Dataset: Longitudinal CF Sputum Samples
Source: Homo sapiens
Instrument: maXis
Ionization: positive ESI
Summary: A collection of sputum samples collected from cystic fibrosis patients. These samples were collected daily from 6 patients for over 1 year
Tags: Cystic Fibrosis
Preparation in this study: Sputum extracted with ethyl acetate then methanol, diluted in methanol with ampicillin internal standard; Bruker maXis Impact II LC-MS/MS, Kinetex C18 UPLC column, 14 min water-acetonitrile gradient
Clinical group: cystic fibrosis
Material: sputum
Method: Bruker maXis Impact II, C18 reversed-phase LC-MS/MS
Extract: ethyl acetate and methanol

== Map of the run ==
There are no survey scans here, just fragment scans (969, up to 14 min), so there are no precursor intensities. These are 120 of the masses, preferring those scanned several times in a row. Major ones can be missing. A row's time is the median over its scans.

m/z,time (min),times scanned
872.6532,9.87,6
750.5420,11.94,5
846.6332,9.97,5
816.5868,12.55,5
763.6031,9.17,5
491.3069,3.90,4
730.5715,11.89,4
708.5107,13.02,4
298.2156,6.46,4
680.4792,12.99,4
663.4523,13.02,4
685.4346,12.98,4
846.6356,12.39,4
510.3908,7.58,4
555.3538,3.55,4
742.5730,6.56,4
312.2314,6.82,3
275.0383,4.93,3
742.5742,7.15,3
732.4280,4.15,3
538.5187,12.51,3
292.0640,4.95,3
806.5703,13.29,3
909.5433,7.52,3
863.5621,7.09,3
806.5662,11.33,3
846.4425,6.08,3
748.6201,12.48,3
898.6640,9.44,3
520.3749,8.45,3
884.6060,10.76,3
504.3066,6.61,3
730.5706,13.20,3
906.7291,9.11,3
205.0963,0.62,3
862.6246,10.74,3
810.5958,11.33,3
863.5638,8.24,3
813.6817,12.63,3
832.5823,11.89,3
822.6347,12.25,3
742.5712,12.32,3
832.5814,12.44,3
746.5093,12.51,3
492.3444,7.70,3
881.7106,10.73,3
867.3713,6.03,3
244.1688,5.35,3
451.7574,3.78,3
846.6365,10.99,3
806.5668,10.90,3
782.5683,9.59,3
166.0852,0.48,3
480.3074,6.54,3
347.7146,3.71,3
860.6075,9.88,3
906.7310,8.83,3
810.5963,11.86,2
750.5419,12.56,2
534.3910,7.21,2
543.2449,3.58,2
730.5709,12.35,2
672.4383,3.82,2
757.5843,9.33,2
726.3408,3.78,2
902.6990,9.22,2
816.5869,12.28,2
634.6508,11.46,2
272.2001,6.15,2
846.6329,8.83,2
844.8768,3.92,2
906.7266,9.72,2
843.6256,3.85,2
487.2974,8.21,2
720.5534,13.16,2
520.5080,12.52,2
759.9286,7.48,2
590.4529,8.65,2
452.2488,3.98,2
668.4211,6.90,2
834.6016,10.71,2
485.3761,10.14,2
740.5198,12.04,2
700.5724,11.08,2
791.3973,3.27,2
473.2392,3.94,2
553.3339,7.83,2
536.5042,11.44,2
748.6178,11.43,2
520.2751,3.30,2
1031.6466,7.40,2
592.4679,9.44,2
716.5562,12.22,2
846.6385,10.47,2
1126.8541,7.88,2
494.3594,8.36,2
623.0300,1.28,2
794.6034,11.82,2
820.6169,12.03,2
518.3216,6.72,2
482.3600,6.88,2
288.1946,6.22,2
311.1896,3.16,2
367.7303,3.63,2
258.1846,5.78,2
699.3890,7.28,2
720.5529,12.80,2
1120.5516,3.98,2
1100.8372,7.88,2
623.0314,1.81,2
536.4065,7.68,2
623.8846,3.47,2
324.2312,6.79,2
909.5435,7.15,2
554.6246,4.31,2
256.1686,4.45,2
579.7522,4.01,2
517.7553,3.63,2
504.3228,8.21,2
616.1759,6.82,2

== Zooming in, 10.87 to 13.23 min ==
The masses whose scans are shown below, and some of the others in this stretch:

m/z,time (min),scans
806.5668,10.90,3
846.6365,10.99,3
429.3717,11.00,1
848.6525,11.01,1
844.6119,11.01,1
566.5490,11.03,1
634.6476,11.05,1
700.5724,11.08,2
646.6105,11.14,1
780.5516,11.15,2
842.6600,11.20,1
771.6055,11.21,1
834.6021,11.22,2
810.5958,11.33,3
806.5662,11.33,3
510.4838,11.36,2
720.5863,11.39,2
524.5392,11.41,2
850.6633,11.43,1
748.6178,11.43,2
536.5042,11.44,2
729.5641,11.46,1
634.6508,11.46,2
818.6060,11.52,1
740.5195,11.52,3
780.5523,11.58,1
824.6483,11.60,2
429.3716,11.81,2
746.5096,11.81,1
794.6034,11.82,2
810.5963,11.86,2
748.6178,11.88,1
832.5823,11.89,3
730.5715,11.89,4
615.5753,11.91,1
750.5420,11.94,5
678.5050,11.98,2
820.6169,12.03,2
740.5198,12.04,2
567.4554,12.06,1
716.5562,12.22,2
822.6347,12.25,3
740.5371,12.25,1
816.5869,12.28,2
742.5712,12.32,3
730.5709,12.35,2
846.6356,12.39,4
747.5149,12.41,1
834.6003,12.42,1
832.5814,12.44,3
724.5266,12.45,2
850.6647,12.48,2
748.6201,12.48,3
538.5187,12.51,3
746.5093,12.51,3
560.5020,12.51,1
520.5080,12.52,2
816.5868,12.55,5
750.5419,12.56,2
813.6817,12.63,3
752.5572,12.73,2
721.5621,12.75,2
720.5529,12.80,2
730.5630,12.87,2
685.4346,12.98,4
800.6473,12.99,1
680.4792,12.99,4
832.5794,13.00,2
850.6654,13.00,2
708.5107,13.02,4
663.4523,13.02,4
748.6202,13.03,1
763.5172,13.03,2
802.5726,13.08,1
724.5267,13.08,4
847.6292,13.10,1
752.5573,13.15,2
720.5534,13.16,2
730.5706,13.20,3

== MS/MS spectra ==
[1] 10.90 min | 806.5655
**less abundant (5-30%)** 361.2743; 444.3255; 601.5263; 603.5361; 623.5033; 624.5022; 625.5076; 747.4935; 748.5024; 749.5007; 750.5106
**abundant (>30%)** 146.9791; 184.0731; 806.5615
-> The ion is C46H81NO8P+.

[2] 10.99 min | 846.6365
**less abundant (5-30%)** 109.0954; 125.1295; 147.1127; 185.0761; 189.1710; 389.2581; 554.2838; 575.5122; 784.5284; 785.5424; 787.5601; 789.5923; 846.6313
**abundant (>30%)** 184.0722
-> C50H89NO7P+; most likely C50H88NO7P as [M+H]+. No structure assigned. Likely class: Glycerophospholipids.
Peak assignments:
787.5601: C47H80O7P+
846.6313: precursor

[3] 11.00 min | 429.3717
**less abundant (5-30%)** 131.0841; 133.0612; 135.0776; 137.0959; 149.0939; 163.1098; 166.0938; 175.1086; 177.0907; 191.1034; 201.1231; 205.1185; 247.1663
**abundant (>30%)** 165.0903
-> The ion is C29H49O2+.
Peak assignments:
131.0841: C10H11+
137.0959: C9H13O+
163.1098: C11H15O+
165.0903: C10H13O2+
177.0907: C11H13O2+
247.1663: C16H23O2+

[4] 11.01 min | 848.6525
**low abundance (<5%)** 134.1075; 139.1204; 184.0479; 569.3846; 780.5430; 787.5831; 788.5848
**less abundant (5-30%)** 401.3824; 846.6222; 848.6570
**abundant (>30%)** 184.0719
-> C50H91NO7P+; most likely C50H90NO7P as [M+H]+. No structure assigned.
Peak assignments:
788.5848: C47H83NO6P+

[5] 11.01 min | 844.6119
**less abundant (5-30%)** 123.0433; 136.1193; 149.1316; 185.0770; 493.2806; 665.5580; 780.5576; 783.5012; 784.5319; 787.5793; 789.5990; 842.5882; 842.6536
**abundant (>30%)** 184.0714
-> Small ions: 149.1316 C11H17+, 123.0433 C7H7O2+. No confident formula. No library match.

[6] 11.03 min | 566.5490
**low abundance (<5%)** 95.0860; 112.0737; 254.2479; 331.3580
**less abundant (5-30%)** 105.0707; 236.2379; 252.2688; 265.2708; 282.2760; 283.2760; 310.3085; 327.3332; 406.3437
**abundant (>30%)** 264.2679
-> Fragments are those of a ceramide. Mass fits Cer 18:1;O2/18:0, C36H71NO3, as [M+H]+.
Peak assignments:
264.2679: C18H34N+
282.2760: C18H36NO+
310.3085: C20H40NO+

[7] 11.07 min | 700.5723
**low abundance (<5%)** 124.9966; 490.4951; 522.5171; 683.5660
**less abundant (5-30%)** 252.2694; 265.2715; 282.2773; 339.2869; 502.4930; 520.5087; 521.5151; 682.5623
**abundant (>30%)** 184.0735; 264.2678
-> [M+H]+ of HexCer 18:1;O2/16:0, C40H77NO8 (rule-based lipid annotation).
Peak assignments:
264.2678: C18H34N+
282.2773: C18H36NO+
339.2869: C21H39O3+
502.4930: C34H64NO+

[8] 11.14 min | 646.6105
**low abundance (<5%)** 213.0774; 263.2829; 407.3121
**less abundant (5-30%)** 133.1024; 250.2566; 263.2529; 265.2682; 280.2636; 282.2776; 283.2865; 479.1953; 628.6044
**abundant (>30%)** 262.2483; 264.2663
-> The fragments point to ceramide: Cer 18:1;O2/24:2, C42H79NO3, [M+H]+.
Peak assignments:
264.2663: C18H34N+
282.2776: C18H36NO+

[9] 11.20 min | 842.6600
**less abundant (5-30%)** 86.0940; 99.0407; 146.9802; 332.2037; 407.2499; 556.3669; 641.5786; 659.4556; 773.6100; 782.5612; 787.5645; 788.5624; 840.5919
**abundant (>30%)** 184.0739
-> C48H93NO8P+; most likely C48H92NO8P as [M+H]+. No structure assigned. Likely class: Glycerophospholipids.
Peak assignments:
641.5786: C43H77O3+

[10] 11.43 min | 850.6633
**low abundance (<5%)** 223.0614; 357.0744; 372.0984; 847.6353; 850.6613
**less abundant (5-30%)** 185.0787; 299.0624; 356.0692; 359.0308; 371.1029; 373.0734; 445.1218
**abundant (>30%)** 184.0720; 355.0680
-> C50H93NO7P+; most likely C50H92NO7P as [M+H]+. No structure assigned. Likely class: Glycerophospholipids.
Peak assignments:
185.0787: C9H13O4+
850.6613: precursor

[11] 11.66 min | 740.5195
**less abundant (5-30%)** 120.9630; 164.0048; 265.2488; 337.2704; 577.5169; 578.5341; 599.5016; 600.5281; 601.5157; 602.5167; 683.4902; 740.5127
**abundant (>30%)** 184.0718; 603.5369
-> The ion is C41H75NO8P+. Likely class: Glycerophospholipids.
Peak assignments:
337.2704: C21H37O3+
577.5169: C37H69O4+
599.5016: C39H67O4+
601.5157: C39H69O4+
740.5127: precursor

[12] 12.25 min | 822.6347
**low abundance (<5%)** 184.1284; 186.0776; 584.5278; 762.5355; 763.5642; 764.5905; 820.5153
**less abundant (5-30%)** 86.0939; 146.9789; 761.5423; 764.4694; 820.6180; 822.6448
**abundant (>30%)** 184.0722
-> [M+H]+ of PC O-40:5, C48H88NO7P.

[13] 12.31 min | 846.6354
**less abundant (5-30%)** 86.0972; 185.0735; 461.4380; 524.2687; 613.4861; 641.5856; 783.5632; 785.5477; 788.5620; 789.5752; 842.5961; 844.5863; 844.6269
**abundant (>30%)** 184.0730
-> ether phosphatidylcholine; PC O-42:7; C50H88NO7P; [M+H]+.
Peak assignments:
783.5632: C48H80O6P+
788.5620: C47H81O7P+•
789.5752: C47H82O7P+

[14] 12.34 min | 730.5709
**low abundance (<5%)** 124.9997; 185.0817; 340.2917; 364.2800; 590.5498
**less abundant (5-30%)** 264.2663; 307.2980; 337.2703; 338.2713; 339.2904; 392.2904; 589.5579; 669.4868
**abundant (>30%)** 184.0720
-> The ion is C41H81NO7P+. Likely class: Glycerophospholipids.
Peak assignments:
264.2663: C18H34N+
307.2980: C21H39O+
337.2703: C21H37O3+
339.2904: C24H37N+•

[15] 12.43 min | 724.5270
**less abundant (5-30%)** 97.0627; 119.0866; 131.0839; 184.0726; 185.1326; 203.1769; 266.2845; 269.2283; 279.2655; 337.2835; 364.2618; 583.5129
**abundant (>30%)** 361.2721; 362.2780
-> The ion is C41H75NO7P+. Likely class: Glycerophospholipids.
Peak assignments:
131.0839: C10H11+
203.1769: C15H23+
279.2655: C19H35O+
337.2835: C18H42O3P+
361.2721: C23H37O3+
364.2618: C25H34NO+

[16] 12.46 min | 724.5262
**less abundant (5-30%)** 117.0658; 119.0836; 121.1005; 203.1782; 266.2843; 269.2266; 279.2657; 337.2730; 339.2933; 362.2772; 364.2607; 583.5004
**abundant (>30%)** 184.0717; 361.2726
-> The ion is C41H75NO7P+. Likely class: Glycerophospholipids.
Peak assignments:
121.1005: C9H13+
203.1782: C15H23+
279.2657: C19H35O+
337.2730: C21H37O3+
361.2726: C23H37O3+
364.2607: C25H34NO+

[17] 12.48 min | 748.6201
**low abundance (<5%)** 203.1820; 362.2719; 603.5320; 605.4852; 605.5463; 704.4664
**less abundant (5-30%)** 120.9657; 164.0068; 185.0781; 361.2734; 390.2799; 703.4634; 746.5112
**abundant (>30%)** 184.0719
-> [M+H]+ of PC O-34:0, C42H86NO7P (rule-based lipid annotation).

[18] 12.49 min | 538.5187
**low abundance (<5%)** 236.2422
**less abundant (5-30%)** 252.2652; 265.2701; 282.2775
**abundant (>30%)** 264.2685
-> Cer 18:1;O2/16:0, C34H67NO3, [M+H]+; ceramide by its class-specific fragments.
Peak assignments:
252.2652: C17H34N+
282.2775: C18H36NO+

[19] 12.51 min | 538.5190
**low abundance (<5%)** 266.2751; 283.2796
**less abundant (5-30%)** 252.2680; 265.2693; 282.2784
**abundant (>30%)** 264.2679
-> Cer 18:1;O2/16:0, C34H67NO3, [M+H]+; ceramide by its class-specific fragments.
Peak assignments:
252.2680: C17H34N+
264.2679: C18H34N+
282.2784: C18H36NO+

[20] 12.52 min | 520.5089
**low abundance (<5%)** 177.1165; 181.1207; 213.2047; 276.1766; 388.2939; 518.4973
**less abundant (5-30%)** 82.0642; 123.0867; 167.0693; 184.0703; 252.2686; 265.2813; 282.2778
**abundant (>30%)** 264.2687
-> Elutes with scan 18, and the two masses fit one molecule, C34H67NO3, as [M+H]+ there and [M+H-H2O]+ here. ceramide; Cer 18:1;O2/16:0; C34H67NO3; [M+H-H2O]+.
Peak assignments:
82.0642: C5H8N+
181.1207: C11H17O2+
282.2778: C18H36NO+

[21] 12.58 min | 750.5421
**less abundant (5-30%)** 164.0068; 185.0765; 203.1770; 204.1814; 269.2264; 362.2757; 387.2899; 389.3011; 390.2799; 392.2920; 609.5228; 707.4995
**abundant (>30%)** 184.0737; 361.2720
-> The ion is C43H77NO7P+.
Peak assignments:
203.1770: C15H23+
361.2720: C23H37O3+
387.2899: C28H37N+•
389.3011: C25H41O3+
392.2920: C27H38NO+
609.5228: C41H69O3+
707.4995: C41H72O7P+

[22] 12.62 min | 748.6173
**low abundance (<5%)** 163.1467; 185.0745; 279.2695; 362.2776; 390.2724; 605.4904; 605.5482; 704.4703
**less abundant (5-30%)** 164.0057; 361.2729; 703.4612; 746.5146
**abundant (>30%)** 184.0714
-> [M+H]+ of PC O-34:0, C42H86NO7P (rule-based lipid annotation). Only the total of carbons and double bonds is known.
Peak assignments:
361.2729: C23H37O3+
390.2724: C20H41NO4P+
605.5482: C39H73O4+

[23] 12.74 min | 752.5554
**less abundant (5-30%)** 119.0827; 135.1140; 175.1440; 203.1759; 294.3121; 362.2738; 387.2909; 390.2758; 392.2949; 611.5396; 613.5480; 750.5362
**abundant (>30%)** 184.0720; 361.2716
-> The ion is C43H79NO7P+. Likely class: Glycerophospholipids.
Peak assignments:
294.3121: C20H40N+
361.2716: C23H37O3+
387.2909: C28H37N+•
613.5480: C41H73O3+

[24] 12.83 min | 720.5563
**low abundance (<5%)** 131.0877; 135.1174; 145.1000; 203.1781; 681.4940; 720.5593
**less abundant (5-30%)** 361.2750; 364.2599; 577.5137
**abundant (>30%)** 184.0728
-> [M+H]+ of PC 31:0, C39H78NO8P.
Peak assignments:
203.1781: C15H23+
361.2750: C26H35N+•
577.5137: C37H69O4+

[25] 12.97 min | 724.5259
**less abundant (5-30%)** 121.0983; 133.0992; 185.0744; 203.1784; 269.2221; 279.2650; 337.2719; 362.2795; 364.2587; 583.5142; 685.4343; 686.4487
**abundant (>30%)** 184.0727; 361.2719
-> The ion is C41H75NO7P+. Likely class: Glycerophospholipids.
Peak assignments:
203.1784: C15H23+
279.2650: C19H35O+
337.2719: C21H37O3+
361.2719: C23H37O3+
583.5142: C36H72O3P+

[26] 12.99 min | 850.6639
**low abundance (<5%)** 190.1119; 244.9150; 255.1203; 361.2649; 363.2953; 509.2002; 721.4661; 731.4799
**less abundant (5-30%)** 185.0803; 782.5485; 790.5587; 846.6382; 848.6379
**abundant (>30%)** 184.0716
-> Level 3: PC O-42:5 | C50H92NO7P | [M+H]+.
Peak assignments:
185.0803: C9H13O4+

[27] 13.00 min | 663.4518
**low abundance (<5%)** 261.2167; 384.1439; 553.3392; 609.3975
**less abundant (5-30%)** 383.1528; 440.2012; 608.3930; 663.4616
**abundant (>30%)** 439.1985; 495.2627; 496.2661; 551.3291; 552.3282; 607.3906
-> Level 2: Tris(2,4-di-tert-butylphenyl)phosphate | C42H63O4P | [M+H]+ | CC(C)(C)c1ccc(OP(=O)(Oc2ccc(C(C)(C)C)cc2C(C)(C)C)Oc2ccc(C(C)(C)C)cc2C(C)(C)C)c(C(C)(C)C)c1.
Peak assignments:
495.2627: C30H40O4P+
553.3392: C34H50O4P+

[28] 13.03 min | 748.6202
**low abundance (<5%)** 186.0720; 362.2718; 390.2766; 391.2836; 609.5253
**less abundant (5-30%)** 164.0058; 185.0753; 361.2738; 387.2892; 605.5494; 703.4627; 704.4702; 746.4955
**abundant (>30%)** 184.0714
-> ether phosphatidylcholine; PC O-34:0; C42H86NO7P; [M+H]+. Sum composition; the individual chains are not resolved.
Peak assignments:
605.5494: C39H73O4+

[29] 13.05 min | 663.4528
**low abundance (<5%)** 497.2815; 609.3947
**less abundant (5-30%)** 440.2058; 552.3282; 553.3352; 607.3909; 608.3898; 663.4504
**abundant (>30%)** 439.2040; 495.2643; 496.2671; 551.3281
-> [M+H]+ of Tris(2,4-di-tert-butylphenyl)phosphate (C42H63O4P); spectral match. CC(C)(C)c1ccc(OP(=O)(Oc2ccc(C(C)(C)C)cc2C(C)(C)C)Oc2ccc(C(C)(C)C)cc2C(C)(C)C)c(C(C)(C)C)c1.
Peak assignments:
495.2643: C30H40O4P+
663.4504: precursor

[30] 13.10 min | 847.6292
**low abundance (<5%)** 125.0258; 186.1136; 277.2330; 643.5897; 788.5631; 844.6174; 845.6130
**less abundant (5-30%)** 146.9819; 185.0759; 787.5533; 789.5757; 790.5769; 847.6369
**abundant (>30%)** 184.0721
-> A weak lead: SM 44:7;O3, C49H87N2O7P, [M+H]+.
Peak assignments:
787.5533: C47H80O7P+
789.5757: C47H82O7P+

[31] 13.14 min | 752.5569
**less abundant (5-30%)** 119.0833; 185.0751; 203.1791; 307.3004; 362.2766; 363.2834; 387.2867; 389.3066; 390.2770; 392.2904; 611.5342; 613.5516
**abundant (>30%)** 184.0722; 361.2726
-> The ion is C43H79NO7P+. Likely class: Glycerophospholipids.
Peak assignments:
203.1791: C15H23+
361.2726: C23H37O3+
387.2867: C25H39O3+
390.2770: C27H36NO+
611.5342: C41H71O3+
613.5516: C41H73O3+

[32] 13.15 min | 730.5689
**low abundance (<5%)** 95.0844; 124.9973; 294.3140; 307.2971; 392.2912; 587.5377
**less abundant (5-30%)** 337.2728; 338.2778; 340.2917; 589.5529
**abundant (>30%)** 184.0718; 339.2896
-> The ion is C41H81NO7P+. Likely class: Glycerophospholipids.
Peak assignments:
294.3140: C20H40N+
337.2728: C21H37O3+
339.2896: C24H37N+•
589.5529: C39H73O3+

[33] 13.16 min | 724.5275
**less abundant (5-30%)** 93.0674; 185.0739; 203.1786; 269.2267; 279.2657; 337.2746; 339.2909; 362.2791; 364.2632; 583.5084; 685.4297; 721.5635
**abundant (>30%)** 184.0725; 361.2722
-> The ion is C41H75NO7P+. Likely class: Glycerophospholipids.
Peak assignments:
203.1786: C15H23+
279.2657: C19H35O+
337.2746: C24H35N+•
339.2909: C24H37N+•
361.2722: C23H37O3+
362.2791: C19H41NO3P+

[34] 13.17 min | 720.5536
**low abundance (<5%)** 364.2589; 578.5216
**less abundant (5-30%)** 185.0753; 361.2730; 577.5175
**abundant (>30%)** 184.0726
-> [M+H]+ of PC 31:0, C39H78NO8P (rule-based lipid annotation). Only the total of carbons and double bonds is known.
Peak assignments:
577.5175: C37H69O4+

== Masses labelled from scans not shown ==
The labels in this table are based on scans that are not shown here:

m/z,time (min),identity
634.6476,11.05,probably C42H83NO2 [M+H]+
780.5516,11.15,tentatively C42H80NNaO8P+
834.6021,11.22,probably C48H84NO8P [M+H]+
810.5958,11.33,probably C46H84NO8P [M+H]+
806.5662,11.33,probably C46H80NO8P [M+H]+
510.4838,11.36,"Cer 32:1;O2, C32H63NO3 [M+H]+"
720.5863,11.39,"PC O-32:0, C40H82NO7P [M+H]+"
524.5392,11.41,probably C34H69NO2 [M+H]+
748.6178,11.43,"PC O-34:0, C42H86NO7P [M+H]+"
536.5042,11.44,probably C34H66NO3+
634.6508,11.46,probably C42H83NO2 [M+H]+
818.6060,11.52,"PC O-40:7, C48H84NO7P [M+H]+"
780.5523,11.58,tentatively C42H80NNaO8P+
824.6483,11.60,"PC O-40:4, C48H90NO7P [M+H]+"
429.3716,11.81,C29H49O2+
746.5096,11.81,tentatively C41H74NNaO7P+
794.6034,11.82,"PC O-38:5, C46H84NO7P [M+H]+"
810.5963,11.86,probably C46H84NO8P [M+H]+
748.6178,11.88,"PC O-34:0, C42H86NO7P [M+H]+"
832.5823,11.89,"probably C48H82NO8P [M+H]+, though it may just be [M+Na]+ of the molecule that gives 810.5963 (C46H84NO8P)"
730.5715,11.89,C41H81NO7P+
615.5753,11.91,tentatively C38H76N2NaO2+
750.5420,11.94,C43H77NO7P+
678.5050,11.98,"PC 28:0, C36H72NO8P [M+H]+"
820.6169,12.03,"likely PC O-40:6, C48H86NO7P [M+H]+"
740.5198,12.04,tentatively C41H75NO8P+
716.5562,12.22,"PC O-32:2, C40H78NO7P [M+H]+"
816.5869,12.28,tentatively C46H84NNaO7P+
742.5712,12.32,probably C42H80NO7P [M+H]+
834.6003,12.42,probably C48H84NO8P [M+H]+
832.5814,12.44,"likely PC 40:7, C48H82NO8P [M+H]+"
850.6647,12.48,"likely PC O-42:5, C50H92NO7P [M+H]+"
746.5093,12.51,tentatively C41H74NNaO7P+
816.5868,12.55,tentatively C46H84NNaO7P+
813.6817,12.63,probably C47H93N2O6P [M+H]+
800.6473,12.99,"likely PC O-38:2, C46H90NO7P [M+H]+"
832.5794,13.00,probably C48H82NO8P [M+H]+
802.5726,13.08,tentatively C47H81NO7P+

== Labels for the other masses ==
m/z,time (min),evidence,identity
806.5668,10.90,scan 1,probably C46H81NO8P+
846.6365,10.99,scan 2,probably C50H88NO7P [M+H]+
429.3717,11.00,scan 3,C29H49O2+
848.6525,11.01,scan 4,probably C50H90NO7P [M+H]+
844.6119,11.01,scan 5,not assigned
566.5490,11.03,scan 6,"Cer 18:1;O2/18:0, C36H71NO3 [M+H]+"
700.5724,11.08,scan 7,"HexCer 18:1;O2/16:0, C40H77NO8 [M+H]+"
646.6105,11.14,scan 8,"Cer 18:1;O2/24:2, C42H79NO3 [M+H]+"
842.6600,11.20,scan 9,probably C48H92NO8P [M+H]+
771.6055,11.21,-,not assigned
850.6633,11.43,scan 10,probably C50H92NO7P [M+H]+
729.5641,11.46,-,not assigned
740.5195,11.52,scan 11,C41H75NO8P+
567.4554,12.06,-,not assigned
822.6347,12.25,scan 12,"PC O-40:5, C48H88NO7P [M+H]+"
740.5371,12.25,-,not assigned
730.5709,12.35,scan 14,C41H81NO7P+
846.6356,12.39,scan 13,"PC O-42:7, C50H88NO7P [M+H]+"
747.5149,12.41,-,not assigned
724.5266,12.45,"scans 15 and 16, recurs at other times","C41H75NO7P+ (perhaps background, or a peak's tail)"
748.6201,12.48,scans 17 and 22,"PC O-34:0, C42H86NO7P [M+H]+"
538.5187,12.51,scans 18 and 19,"Cer 18:1;O2/16:0, C34H67NO3 [M+H]+"
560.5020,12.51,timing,probably [M+Na]+ of the molecule that gives 538.5187 (Cer 18:1;O2/16:0)
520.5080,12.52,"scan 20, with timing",probably [M+H-H2O]+ of the molecule that gives 538.5187 (Cer 18:1;O2/16:0)
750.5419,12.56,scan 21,C43H77NO7P+
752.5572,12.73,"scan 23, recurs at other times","C43H79NO7P+ (perhaps background, or a peak's tail)"
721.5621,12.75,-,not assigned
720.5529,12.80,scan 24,"PC 31:0, C39H78NO8P [M+H]+"
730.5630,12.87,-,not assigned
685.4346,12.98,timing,"probably [M+Na]+ of the molecule that gives 663.4523 (putatively Tris(2,4-di-tert-butylphenyl)phosphate), usually a lab contaminant"
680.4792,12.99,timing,"probably [M+NH4]+ of the molecule that gives 663.4523 (putatively Tris(2,4-di-tert-butylphenyl)phosphate), usually a lab contaminant"
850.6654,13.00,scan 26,"PC O-42:5, C50H92NO7P [M+H]+"
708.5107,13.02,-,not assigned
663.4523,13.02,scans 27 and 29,"putatively Tris(2,4-di-tert-butylphenyl)phosphate, C42H63O4P [M+H]+, usually a lab contaminant"
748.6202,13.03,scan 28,"PC O-34:0, C42H86NO7P [M+H]+"
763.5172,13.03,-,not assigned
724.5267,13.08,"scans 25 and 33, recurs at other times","C41H75NO7P+ (perhaps background, or a peak's tail)"
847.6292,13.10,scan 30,"tentatively SM 44:7;O3, C49H87N2O7P [M+H]+"
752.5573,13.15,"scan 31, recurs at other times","C43H79NO7P+ (perhaps background, or a peak's tail)"
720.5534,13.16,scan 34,"PC 31:0, C39H78NO8P [M+H]+"
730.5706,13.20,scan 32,C41H81NO7P+

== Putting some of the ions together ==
- At 12.51 min, 3 masses probably come from one molecule, Cer 18:1;O2/16:0 (C34H67NO3): 538.5187 [M+H]+, 560.5020 [M+Na]+ and 520.5080 [M+H-H2O]+.
- At 13.02 min, 3 masses probably come from one molecule, putatively Tris(2,4-di-tert-butylphenyl)phosphate (C42H63O4P), usually a lab contaminant: 663.4523 [M+H]+, 685.4346 [M+Na]+ and 680.4792 [M+NH4]+.